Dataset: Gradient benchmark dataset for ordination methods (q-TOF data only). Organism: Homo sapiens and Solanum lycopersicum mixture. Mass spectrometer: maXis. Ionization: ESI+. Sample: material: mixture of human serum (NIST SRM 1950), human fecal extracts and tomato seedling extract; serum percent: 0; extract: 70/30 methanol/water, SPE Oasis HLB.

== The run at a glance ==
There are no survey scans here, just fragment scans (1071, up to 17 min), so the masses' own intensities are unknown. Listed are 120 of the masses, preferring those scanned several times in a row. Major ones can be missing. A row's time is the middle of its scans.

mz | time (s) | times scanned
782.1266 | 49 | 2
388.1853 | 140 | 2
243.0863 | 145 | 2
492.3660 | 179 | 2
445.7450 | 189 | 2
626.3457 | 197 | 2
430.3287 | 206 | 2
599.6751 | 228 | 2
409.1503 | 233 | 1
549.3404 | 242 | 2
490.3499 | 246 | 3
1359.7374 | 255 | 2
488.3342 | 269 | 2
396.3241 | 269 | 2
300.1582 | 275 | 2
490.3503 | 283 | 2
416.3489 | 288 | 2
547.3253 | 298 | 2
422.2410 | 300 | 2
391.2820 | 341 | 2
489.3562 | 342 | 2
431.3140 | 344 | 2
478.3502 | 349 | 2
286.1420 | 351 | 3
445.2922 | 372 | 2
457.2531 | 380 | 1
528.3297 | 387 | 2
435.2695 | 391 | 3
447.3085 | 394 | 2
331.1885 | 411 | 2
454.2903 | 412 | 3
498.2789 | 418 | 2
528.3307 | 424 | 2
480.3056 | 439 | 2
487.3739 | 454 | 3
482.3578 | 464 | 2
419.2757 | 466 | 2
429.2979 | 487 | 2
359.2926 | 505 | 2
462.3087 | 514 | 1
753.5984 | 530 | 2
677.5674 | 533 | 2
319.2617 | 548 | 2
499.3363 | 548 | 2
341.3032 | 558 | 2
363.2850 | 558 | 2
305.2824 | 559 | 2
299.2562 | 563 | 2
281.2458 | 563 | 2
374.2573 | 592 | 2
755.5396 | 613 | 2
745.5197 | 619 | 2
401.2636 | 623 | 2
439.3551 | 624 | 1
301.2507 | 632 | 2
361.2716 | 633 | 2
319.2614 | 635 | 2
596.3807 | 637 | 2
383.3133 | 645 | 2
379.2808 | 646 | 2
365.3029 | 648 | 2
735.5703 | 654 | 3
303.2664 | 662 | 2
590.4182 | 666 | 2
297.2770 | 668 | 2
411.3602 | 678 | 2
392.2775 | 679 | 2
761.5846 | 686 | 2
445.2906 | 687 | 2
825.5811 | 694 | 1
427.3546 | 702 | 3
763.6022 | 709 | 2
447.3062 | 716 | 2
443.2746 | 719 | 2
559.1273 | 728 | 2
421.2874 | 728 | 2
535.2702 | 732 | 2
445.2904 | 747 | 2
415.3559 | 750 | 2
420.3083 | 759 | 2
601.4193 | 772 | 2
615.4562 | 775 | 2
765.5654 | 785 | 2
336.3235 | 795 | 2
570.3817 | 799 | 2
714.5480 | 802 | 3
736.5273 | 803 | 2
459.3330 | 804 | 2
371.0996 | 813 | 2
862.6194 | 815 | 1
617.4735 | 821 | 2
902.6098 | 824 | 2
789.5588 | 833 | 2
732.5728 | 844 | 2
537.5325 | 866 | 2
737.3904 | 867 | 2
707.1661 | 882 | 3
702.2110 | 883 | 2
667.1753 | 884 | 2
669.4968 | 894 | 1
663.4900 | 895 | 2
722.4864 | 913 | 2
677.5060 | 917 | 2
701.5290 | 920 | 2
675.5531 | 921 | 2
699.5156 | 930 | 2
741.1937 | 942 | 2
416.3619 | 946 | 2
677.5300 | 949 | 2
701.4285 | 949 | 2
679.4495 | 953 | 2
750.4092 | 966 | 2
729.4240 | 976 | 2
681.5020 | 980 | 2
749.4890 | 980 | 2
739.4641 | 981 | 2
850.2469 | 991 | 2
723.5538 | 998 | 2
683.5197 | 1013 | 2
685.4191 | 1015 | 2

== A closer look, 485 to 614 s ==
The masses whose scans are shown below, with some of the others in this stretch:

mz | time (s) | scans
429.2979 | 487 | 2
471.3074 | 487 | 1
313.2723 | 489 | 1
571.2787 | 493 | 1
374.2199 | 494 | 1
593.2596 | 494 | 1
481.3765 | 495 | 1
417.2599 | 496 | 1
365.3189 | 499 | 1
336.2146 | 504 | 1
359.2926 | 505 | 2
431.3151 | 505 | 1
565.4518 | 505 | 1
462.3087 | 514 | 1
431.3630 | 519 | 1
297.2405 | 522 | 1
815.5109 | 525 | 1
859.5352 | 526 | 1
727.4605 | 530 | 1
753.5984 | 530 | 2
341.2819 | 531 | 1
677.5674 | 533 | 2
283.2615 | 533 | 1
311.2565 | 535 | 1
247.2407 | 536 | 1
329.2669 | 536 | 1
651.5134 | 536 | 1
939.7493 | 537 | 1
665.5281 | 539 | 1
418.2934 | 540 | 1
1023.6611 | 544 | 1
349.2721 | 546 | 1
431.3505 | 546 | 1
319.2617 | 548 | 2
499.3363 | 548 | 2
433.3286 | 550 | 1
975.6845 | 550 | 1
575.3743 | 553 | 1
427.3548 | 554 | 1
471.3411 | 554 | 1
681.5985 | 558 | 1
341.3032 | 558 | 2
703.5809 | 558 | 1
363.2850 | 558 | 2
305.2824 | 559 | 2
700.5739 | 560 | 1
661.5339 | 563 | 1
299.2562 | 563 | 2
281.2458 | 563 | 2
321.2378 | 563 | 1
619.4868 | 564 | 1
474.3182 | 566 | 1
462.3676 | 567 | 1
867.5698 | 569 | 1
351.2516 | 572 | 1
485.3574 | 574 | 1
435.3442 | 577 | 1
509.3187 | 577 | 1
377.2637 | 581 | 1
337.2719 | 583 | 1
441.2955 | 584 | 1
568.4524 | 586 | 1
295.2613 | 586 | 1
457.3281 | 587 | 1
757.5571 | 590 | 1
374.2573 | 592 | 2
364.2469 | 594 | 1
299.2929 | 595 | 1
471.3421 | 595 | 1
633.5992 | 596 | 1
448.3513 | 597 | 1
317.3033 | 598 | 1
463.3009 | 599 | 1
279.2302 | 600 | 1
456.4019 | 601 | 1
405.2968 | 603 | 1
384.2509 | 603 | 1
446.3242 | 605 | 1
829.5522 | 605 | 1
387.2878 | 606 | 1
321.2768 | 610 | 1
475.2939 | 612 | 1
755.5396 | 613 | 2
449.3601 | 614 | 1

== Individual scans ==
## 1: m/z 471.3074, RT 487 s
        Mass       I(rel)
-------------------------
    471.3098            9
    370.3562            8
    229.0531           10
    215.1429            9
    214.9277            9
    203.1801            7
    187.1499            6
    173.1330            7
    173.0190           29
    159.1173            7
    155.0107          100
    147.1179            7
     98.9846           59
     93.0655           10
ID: Tentatively the lipid LPG O-16:0 (C22H47O8P, [M+H]+). This scan alone may not settle the call.
Assigned peaks:
- 471.3098: C22H48O8P+ precursor
- 215.1429: C15H19O+
- 173.1330: C13H17+
- 159.1173: C12H15+
- 155.0107: C3H8O5P+
- 98.9846: H4O4P+

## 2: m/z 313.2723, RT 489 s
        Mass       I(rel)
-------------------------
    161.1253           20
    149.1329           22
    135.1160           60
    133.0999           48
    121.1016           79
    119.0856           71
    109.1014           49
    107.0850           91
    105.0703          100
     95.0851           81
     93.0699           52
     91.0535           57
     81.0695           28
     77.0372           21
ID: The ion is C19H37O3+.
Assigned peaks:
- 149.1329: C11H17+
- 135.1160: C10H15+
- 121.1016: C9H13+
- 119.0856: C9H11+
- 109.1014: C8H13+
- 107.0850: C8H11+
- 105.0703: C8H9+
- 95.0851: C7H11+
- 93.0699: C7H9+
- 91.0535: C7H7+
- 81.0695: C6H9+

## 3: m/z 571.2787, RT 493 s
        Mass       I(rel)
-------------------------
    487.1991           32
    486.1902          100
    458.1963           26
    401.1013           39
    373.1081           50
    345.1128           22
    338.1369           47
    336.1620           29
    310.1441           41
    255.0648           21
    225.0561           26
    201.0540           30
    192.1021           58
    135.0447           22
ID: [M+H]+ of C34H38N2O6; a weak lead is O=C(C1C=CC(c2ccc3c(c2)OCO3)C(C=Cc2ccc3c(c2)OCO3)C1C(=O)N1CCCCC1)N1CCCCC1 or something close to it. Class: Benzodioxoles.
Assigned peaks:
- 487.1991: C32H27N2O3+
- 486.1902: C29H28NO6+ loss of C5H11N
- 458.1963: C28H28NO5+ loss of C6H11NO
- 401.1013: C24H17O6+ loss of C10H22N2
- 345.1128: C22H17O4+
- 338.1369: C20H20NO4+
- 336.1620: C24H20N2+•
- 310.1441: C19H20NO3+
- 255.0648: C15H11O4+
- 201.0540: C12H9O3+
- 192.1021: C11H14NO2+
- 135.0447: C8H7O2+
Chance of each structure for C34H38N2O6 [M+H]+:
- O=C(C1C=CC(c2ccc3c(c2)OCO3)C(C=Cc2ccc3c(c2)OCO3)C1C(=O)N1CCCCC1)N1CCCCC1 (15%)
- O=C(C1C=CC(c2ccc3c(c2)OCO3)C(C(=O)N2CCCCC2)C1C=Cc1ccc2c(c1)OCO2)N1CCCCC1 (13%)
- Pipercyclobutanamide A(rel), O=C(C=CC1C(C=Cc2ccc3c(c2)OCO3)C(C(=O)N2CCCCC2)C1c1ccc2c(c1)OCO2)N1CCCCC1 (5%)
- O=C(C=CC1C(c2ccc3c(c2)OCO3)C=CC(C(=O)N2CCCCC2)C1c1ccc2c(c1)OCO2)N1CCCCC1 (5%)
- O=C(C1C(C=Cc2ccc3c(c2)OCO3)C(C=Cc2ccc3c(c2)OCO3)C1C(=O)N1CCCCC1)N1CCCCC1 (3%)
- something else (59%)

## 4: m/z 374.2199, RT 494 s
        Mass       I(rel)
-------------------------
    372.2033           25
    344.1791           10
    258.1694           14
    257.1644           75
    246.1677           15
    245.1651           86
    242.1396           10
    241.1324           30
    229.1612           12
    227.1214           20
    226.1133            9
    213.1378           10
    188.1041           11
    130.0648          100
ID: Small ions: 130.0648 C9H8N+. No confident formula. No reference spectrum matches.

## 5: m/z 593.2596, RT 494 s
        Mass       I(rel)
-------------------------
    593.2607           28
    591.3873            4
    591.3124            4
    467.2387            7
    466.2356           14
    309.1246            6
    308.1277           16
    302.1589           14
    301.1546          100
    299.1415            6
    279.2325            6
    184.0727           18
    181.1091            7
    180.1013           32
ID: Comes out with scan 3, and together they fit one molecule, C34H38N2O6, as [M+H]+ there and [M+Na]+ here. The ion is then C34H38N2NaO6+.
Assigned peaks:
- 593.2607: C34H38N2NaO6+ precursor
- 309.1246: C21H18NaO+
- 308.1277: C19H18NO3+
- 299.1415: C22H19O+
- 279.2325: C18H31O2+
- 180.1013: C10H14NO2+
Chance of each structure:
- Piperine, O=C(C=CC=Cc1ccc2c(c1)OCO2)N1CCCCC1 as [2M+Na]+ (18%)
- Pipercyclobutanamide A(rel), O=C(C=CC1C(C=Cc2ccc3c(c2)OCO3)C(C(=O)N2CCCCC2)C1c1ccc2c(c1)OCO2)N1CCCCC1 as [M+Na]+ (3%)
- something else (79%)

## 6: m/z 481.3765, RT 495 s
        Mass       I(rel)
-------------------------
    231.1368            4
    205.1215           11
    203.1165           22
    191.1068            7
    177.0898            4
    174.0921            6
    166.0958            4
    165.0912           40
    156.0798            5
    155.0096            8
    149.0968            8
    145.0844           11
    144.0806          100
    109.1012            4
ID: Tentative composition C31H49N2O2+.
Assigned peaks:
- 205.1215: C13H17O2+
- 203.1165: C12H15N2O+
- 191.1068: C12H15O2+
- 177.0898: C11H13O2+
- 165.0912: C10H13O2+
- 156.0798: C11H10N+
- 144.0806: C10H10N+
- 109.1012: C8H13+

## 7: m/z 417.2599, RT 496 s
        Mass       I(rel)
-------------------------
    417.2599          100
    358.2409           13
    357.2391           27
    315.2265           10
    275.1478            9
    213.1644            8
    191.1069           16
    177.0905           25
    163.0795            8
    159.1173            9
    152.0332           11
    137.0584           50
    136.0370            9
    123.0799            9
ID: Tentative composition C23H38NaO5+. This scan alone may not settle the call.

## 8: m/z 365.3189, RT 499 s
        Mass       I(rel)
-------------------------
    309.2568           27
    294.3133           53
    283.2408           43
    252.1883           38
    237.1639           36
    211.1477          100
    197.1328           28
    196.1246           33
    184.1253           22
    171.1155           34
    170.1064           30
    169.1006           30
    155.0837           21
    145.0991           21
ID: Tentative composition C27H41+.
Assigned peaks:
- 309.2568: C23H33+ loss of C4H8
- 283.2408: C21H31+ loss of C6H10
- 237.1639: C18H21+ loss of C9H20
- 211.1477: C16H19+ loss of C11H22
- 197.1328: C15H17+ loss of C12H24
- 196.1246: C15H16+•
- 184.1253: C14H16+•
- 169.1006: C13H13+ loss of C14H28
Chance of each structure:
- Cc1cc2c(c3c1C(C(C)CCCC(C)C)CC3)CCC1CC(O)CCC21C as [M+H-H2O]+ (9%)
- Cc1c2c(cc3c1CCC1(C)C3CCC1C(C)CCCC(C)C)C=CCC2 as [M+H]+ (5%)
- something else (86%)

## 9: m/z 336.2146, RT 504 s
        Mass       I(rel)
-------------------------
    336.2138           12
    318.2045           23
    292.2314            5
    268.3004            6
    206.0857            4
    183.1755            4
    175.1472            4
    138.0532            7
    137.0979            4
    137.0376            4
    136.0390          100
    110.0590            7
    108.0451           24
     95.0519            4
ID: [M+H]+ of C19H29NO4; a weak lead is 5-(dodecanoylamino)-2-hydroxybenzoic acid, CCCCCCCCCCCC(=O)Nc1ccc(O)c(C(=O)O)c1 or something close to it. This scan alone may not settle the call.
Assigned peaks:
- 336.2138: C19H30NO4+ precursor
- 318.2045: C19H28NO3+ loss of H2O
- 175.1472: C13H19+ loss of C6H11NO4
- 136.0390: C7H6NO2+
- 110.0590: C6H8NO+
- 108.0451: C6H6NO+

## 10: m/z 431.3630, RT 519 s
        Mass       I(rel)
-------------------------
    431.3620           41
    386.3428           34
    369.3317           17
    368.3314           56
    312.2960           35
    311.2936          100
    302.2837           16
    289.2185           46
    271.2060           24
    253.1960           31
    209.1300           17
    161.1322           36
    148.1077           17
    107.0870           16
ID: Mass differences fit CH3NO to 386.3428. Small ions: 161.1322 C12H17+, 148.1077 C5H14N3O2+. No confident formula. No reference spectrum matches.

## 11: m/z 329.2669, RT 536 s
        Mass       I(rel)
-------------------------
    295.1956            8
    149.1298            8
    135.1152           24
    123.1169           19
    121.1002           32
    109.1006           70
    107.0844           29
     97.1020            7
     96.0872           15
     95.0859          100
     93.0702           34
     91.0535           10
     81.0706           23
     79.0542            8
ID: The ion is C19H37O4+. Another ion of the same compound would help confirm this.
Assigned peaks:
- 123.1169: C9H15+
- 121.1002: C9H13+
- 109.1006: C8H13+
- 107.0844: C8H11+
- 95.0859: C7H11+
- 93.0702: C7H9+
- 91.0535: C7H7+
- 81.0706: C6H9+
- 79.0542: C6H7+

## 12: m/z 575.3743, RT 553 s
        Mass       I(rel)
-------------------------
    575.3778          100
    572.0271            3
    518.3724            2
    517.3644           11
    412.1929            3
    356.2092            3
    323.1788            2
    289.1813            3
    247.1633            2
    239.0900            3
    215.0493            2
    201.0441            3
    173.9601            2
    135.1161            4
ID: Small ions: 135.1161 C10H15+. No confident formula. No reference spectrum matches.

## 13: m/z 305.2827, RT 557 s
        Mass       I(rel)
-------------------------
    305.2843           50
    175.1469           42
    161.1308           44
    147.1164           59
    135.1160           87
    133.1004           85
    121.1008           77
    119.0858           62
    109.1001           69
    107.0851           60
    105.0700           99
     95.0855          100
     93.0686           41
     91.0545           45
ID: The ion is C21H37O+.
Assigned peaks:
- 305.2843: C21H37O+ precursor
- 175.1469: C13H19+ loss of C8H18O
- 147.1164: C11H15+ loss of C10H22O
- 135.1160: C10H15+ loss of C11H22O
- 133.1004: C10H13+ loss of C11H24O
- 121.1008: C9H13+ loss of C12H24O
- 119.0858: C9H11+ loss of C12H26O
- 109.1001: C8H13+ loss of C13H24O
- 107.0851: C8H11+ loss of C13H26O
- 105.0700: C8H9+
- 95.0855: C7H11+
- 91.0545: C7H7+

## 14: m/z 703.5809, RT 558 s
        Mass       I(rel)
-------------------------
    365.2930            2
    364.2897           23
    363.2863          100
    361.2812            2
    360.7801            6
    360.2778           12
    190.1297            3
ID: The ion is C42H80NaO6+. Another ion of the same compound would help confirm this.
Assigned peaks:
- 363.2863: C21H40NaO3+

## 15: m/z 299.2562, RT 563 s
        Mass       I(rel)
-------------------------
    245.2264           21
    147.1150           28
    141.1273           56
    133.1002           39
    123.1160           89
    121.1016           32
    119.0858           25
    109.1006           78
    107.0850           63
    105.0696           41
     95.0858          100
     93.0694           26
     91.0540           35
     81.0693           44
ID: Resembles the [M+H]+ spectrum of 8-hydroxy-8-(3-octyloxiran-2-yl)octanoic acid (CCCCCCCCC1OC1C(O)CCCCCCC(=O)O, m/z 315.2530); the precursor differs by -O. That gives C18H34O3 ([M+H]+). The scaffold is a hypothesis.
Assigned peaks:
- 245.2264: C18H29+ loss of 3 H2O
- 141.1273: C9H17O+ loss of C9H18O2
- 133.1002: C10H13+
- 123.1160: C9H15+ loss of C9H20O3
- 121.1016: C9H13+
- 119.0858: C9H11+
- 109.1006: C8H13+ loss of C10H22O3
- 107.0850: C8H11+
- 105.0696: C8H9+
- 95.0858: C7H11+
- 93.0694: C7H9+
- 91.0540: C7H7+
- 81.0693: C6H9+

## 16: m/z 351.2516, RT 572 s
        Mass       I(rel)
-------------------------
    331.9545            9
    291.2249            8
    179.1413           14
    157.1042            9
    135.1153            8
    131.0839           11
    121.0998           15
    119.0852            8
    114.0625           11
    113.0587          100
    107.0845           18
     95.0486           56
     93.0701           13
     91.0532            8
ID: The ion is C21H35O4+.
Assigned peaks:
- 119.0852: C9H11+
- 113.0587: C6H9O2+
- 107.0845: C8H11+
- 95.0486: C6H7O+
- 93.0701: C7H9+
- 91.0532: C7H7+

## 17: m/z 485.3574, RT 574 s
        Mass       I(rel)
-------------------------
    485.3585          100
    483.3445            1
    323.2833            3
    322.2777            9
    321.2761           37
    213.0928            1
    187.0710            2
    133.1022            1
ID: Ion C29H50NaO4+, likely [M+Na]+ of C29H50O4; structure open. Class: Prenol lipids. Another ion of the same compound would help confirm this.
Assigned peaks:
- 485.3585: C29H50NaO4+ precursor
- 321.2761: C19H38NaO2+ loss of C10H12O2

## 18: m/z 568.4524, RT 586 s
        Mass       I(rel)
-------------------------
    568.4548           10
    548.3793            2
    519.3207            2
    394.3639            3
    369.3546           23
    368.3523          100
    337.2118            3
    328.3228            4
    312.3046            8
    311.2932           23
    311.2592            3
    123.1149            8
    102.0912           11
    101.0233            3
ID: Ion C33H62NO6+, likely [M+H]+ of C33H61NO6; structure open. This scan alone may not settle the call.
Assigned peaks:
- 568.4548: C33H62NO6+ precursor
- 368.3523: C23H46NO2+
- 311.2932: C20H39O2+
- 102.0912: C5H12NO+
Chance of each structure for C33H61NO6 [M+H]+:
- CCCCCCCCCCCCCCCCCC(=O)OCCN1C(C)(C)CC(OC(=O)CCC(=O)O)CC1(C)C (in silico) (16%)
- something else (84%)

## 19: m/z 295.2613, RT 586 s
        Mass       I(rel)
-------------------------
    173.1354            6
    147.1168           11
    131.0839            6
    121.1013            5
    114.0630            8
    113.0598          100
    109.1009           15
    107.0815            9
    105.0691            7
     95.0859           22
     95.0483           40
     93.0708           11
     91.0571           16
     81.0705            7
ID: The ion is C19H35O2+.
Assigned peaks:
- 147.1168: C11H15+
- 121.1013: C9H13+ loss of C10H22O2
- 113.0598: C6H9O2+ loss of C13H26
- 109.1009: C8H13+ loss of C11H22O2
- 105.0691: C8H9+
- 95.0859: C7H11+
- 95.0483: C6H7O+
- 81.0705: C6H9+

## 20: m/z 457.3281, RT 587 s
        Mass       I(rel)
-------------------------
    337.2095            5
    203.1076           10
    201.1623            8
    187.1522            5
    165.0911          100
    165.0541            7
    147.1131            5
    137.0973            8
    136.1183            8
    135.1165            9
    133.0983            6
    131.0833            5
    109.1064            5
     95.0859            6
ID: Ion C29H45O4+, likely [M+H]+ of C29H44O4; structure open.
Assigned peaks:
- 165.0911: C10H13O2+
- 165.0541: C9H9O3+
- 135.1165: C10H15+
- 95.0859: C7H11+

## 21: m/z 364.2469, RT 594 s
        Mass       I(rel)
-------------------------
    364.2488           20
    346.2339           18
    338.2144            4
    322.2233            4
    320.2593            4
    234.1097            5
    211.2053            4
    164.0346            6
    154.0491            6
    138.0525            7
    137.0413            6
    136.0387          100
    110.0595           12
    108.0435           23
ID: Likely 2-hydroxy-5-(tetradecanoylamino)benzoic acid, CCCCCCCCCCCCCC(=O)Nc1ccc(O)c(C(=O)O)c1 or a close isomer (C21H33NO4, [M+H]+). Class: Benzene and substituted derivatives.
Assigned peaks:
- 364.2488: C21H34NO4+ precursor
- 320.2593: C20H34NO2+ loss of CO2
- 164.0346: C8H6NO3+
- 154.0491: C7H8NO3+
- 136.0387: C7H6NO2+
- 110.0595: C6H8NO+
- 108.0435: C6H6NO+

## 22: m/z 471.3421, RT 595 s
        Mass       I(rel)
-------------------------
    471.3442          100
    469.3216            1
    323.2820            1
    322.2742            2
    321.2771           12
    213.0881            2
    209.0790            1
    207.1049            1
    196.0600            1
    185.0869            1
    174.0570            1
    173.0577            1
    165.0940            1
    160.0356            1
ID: Tentative composition C30H47O4+. This scan alone may not settle the call.
Assigned peaks:
- 471.3442: C30H47O4+ precursor
- 321.2771: C21H37O2+ loss of C9H10O2

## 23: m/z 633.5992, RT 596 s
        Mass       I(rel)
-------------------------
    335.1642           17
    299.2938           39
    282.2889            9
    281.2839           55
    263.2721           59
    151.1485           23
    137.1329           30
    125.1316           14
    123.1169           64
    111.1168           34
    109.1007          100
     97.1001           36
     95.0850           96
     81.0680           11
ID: Tentative composition C38H81O6+. Another ion of the same compound would help confirm this.
Assigned peaks:
- 299.2938: C19H39O2+
- 281.2839: C19H37O+
- 263.2721: C19H35+
- 151.1485: C11H19+
- 137.1329: C10H17+
- 125.1316: C9H17+
- 123.1169: C9H15+
- 111.1168: C8H15+
- 109.1007: C8H13+
- 97.1001: C7H13+
- 95.0850: C7H11+

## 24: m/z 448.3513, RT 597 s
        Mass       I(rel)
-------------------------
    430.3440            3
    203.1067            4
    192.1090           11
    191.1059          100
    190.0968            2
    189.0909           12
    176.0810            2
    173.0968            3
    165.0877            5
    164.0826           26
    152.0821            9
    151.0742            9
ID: Tentative formulas, best first: C26H46N3O3+ 0.76; C24H51NO4P+ 0.24. Top candidate: [M+H]+ of C26H45N3O3. Under C26H46N3O3+: fragments: 191.1059 C12H15O2+, 189.0909 C12H13O2+, 152.0821 C7H10N3O+, 151.0742 C9H11O2+. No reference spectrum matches.

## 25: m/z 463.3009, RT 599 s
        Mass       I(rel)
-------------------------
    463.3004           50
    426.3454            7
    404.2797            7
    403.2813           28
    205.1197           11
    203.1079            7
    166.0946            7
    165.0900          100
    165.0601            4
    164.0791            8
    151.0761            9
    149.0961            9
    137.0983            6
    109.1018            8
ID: Mass differences fit C2H4O2 to 403.2813. Small ions: 149.0961 C10H13O+. No confident formula. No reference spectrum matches.

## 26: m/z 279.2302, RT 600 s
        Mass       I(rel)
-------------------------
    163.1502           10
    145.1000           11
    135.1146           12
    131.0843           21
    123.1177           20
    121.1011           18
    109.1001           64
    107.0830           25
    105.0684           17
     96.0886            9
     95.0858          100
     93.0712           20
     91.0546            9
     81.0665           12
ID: The ion is C18H31O2+. This scan alone may not settle the call.
Assigned peaks:
- 145.1000: C11H13+
- 121.1011: C9H13+ loss of C9H18O2
- 109.1001: C8H13+ loss of C10H18O2
- 95.0858: C7H11+ loss of C11H20O2
- 91.0546: C7H7+ loss of C11H24O2

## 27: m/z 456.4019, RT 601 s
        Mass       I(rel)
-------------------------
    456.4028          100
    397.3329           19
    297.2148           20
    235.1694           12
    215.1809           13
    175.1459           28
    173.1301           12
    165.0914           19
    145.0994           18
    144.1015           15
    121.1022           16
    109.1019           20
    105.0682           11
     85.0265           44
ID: The ion is C27H54NO4+. This scan alone may not settle the call.

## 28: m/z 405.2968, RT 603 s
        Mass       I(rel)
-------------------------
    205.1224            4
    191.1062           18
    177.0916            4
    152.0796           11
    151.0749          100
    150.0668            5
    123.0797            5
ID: Tentative composition C25H41O4+.
Assigned peaks:
- 191.1062: C12H15O2+
- 151.0749: C9H11O2+
- 123.0797: C8H11O+

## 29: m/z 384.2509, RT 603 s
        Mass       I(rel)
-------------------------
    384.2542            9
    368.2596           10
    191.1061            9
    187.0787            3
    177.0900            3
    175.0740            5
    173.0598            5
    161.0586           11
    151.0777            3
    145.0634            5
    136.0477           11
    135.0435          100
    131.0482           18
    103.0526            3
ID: The ion is C24H34NO3+. Class: Benzodioxoles.
Assigned peaks:
- 384.2542: C24H34NO3+ precursor
- 191.1061: C12H15O2+ loss of C12H19NO
- 175.0740: C11H11O2+
- 173.0598: C11H9O2+
- 161.0586: C10H9O2+
- 135.0435: C8H7O2+
- 131.0482: C9H7O+

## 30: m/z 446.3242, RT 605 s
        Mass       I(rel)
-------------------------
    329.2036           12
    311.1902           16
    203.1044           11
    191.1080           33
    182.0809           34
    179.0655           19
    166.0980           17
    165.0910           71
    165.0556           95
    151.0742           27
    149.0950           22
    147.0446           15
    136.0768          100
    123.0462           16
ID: The ion is C27H44NO4+. This scan alone may not settle the call.

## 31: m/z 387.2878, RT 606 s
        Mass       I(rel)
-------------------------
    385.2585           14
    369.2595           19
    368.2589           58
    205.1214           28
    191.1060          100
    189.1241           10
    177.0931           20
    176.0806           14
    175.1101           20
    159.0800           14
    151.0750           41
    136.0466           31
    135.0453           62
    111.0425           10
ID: Tentative composition C25H39O3+. Another ion of the same compound would help confirm this.

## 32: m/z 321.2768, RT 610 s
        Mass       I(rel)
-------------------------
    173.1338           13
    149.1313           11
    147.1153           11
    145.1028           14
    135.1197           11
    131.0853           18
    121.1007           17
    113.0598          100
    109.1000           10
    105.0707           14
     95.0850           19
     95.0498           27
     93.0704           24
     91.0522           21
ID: Tentative composition C21H37O2+. This scan alone may not settle the call.
Assigned peaks:
- 149.1313: C11H17+ loss of C10H20O2
- 131.0853: C10H11+
- 121.1007: C9H13+
- 113.0598: C6H9O2+
- 109.1000: C8H13+
- 95.0850: C7H11+
- 95.0498: C6H7O+
- 93.0704: C7H9+
Chance of each structure for C21H36O2 [M+H]+:
- pregnanediol, CC(O)C1CCC2C3CCC4CC(O)CCC4(C)C3CCC12C (23%)
- bolasterone m, CC1CC2CC(O)CCC2(C)C2CCC3(C)C(CCC3(C)O)C12 (3%)
- something else (74%)

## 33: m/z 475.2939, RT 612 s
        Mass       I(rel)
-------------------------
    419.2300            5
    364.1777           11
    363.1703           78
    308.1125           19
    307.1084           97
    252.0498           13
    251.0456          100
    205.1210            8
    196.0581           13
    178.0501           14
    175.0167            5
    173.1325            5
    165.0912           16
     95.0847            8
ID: [M+H]+ of C28H43O4P; best candidate, uncertain: bis(2,4-ditert-butylphenyl) hydrogen phosphate, CC(C)(C)c1ccc(OP(=O)(O)Oc2ccc(C(C)(C)C)cc2C(C)(C)C)c(C(C)(C)C)c1. Class: Organic phosphoric acids and derivatives.
Assigned peaks:
- 364.1777: C20H29O4P+•
- 363.1703: C20H28O4P+ loss of C8H16
- 307.1084: C16H20O4P+ loss of C12H24
- 251.0456: C12H12O4P+
- 173.1325: C13H17+
- 95.0847: C7H11+
Chance of each structure for C28H43O4P [M+H]+:
- bis(2,4-ditert-butylphenyl) hydrogen phosphate, CC(C)(C)c1ccc(OP(=O)(O)Oc2ccc(C(C)(C)C)cc2C(C)(C)C)c(C(C)(C)C)c1 (68%)
- something else (32%)

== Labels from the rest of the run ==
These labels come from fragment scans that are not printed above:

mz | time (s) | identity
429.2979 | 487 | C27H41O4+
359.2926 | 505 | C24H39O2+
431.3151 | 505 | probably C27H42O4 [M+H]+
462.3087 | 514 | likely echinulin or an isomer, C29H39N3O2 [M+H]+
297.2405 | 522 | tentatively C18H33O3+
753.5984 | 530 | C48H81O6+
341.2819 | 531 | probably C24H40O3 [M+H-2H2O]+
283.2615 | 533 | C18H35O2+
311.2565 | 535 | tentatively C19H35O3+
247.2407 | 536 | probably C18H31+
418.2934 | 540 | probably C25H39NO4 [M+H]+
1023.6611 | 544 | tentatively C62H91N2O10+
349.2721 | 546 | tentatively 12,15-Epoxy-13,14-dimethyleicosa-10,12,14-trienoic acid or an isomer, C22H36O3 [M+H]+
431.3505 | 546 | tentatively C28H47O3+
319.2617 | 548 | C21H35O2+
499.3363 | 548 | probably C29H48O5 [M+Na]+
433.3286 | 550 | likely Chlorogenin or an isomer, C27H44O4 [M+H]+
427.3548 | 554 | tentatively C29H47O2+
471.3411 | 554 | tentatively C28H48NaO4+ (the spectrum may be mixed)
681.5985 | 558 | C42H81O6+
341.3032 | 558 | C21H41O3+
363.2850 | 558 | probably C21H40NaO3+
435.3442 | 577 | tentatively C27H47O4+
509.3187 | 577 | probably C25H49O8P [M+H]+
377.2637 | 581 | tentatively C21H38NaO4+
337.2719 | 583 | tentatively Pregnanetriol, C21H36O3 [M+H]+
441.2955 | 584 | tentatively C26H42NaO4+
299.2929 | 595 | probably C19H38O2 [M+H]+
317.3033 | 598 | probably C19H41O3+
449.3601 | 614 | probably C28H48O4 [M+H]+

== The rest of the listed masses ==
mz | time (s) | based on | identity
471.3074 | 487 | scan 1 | tentatively LPG O-16:0, C22H47O8P [M+H]+
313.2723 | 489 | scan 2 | C19H37O3+
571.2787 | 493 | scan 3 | tentatively O=C(C1C=CC(c2ccc3c(c2)OCO3)C(C=Cc2ccc3c(c2)OCO3)C1C(=O)N1CCCCC1)N1CCCCC1 or an isomer, C34H38N2O6 [M+H]+
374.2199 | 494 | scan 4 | unlabelled
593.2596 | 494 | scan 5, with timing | probably [M+Na]+ of the molecule that gives 571.2787 (C34H38N2O6)
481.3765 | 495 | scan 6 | tentatively C31H49N2O2+
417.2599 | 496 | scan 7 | tentatively C23H38NaO5+
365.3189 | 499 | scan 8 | tentatively C27H41+
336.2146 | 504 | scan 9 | tentatively 5-(dodecanoylamino)-2-hydroxybenzoic acid or an isomer, C19H29NO4 [M+H]+
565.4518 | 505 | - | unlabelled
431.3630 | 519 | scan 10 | unlabelled
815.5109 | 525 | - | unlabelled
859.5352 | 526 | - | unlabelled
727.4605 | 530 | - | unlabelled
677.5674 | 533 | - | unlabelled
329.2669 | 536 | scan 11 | probably C19H37O4+
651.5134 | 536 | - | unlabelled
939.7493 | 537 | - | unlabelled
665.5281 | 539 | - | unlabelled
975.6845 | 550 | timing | probably [2M+Na]+ of the molecule that gives 499.3363 (C29H48O5)
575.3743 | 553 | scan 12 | unlabelled
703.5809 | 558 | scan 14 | probably C42H80NaO6+
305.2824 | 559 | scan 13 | C21H37O+
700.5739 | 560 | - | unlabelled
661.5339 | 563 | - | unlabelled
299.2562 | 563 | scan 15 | probably C18H34O3 [M+H]+
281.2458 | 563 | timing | probably [M+H-H2O]+ of the molecule that gives 299.2562 (C18H34O3)
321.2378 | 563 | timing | probably [M+Na]+ of the molecule that gives 299.2562 (C18H34O3)
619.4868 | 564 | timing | probably [2M+Na]+ of the molecule that gives 299.2562 (C18H34O3)
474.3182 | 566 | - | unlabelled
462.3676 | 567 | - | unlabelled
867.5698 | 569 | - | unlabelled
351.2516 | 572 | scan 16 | C21H35O4+
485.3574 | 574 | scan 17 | probably C29H50O4 [M+Na]+
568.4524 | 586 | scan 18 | probably C33H61NO6 [M+H]+
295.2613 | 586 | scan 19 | C19H35O2+
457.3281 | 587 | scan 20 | probably C29H44O4 [M+H]+
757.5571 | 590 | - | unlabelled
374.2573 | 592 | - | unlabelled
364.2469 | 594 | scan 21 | likely 2-hydroxy-5-(tetradecanoylamino)benzoic acid or an isomer, C21H33NO4 [M+H]+
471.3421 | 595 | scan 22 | tentatively C30H47O4+
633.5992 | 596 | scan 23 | tentatively C38H81O6+
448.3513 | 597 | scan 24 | unlabelled
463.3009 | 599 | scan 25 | unlabelled
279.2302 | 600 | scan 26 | probably C18H31O2+
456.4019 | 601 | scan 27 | probably C27H54NO4+
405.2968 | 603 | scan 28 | tentatively C25H41O4+
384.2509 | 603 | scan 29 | C24H34NO3+
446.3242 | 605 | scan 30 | probably C27H44NO4+
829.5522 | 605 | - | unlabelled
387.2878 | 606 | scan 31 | tentatively C25H39O3+
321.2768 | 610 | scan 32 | tentatively C21H37O2+
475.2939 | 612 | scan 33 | tentatively bis(2,4-ditert-butylphenyl) hydrogen phosphate, C28H43O4P [M+H]+, usually a lab contaminant
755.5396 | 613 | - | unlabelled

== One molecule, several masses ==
- At 493 s, 2 masses probably come from one molecule, tentatively O=C(C1C=CC(c2ccc3c(c2)OCO3)C(C=Cc2ccc3c(c2)OCO3)C1C(=O)N1CCCCC1)N1CCCCC1 or an isomer (C34H38N2O6): 571.2787 [M+H]+ and 593.2596 [M+Na]+.
- At 548 s, 2 masses probably come from one molecule, C29H48O5: 499.3363 [M+Na]+ and 975.6845 [2M+Na]+.
- At 563 s, 4 masses probably come from one molecule, C18H34O3: 299.2562 [M+H]+, 321.2378 [M+Na]+, 281.2458 [M+H-H2O]+ and 619.4868 [2M+Na]+.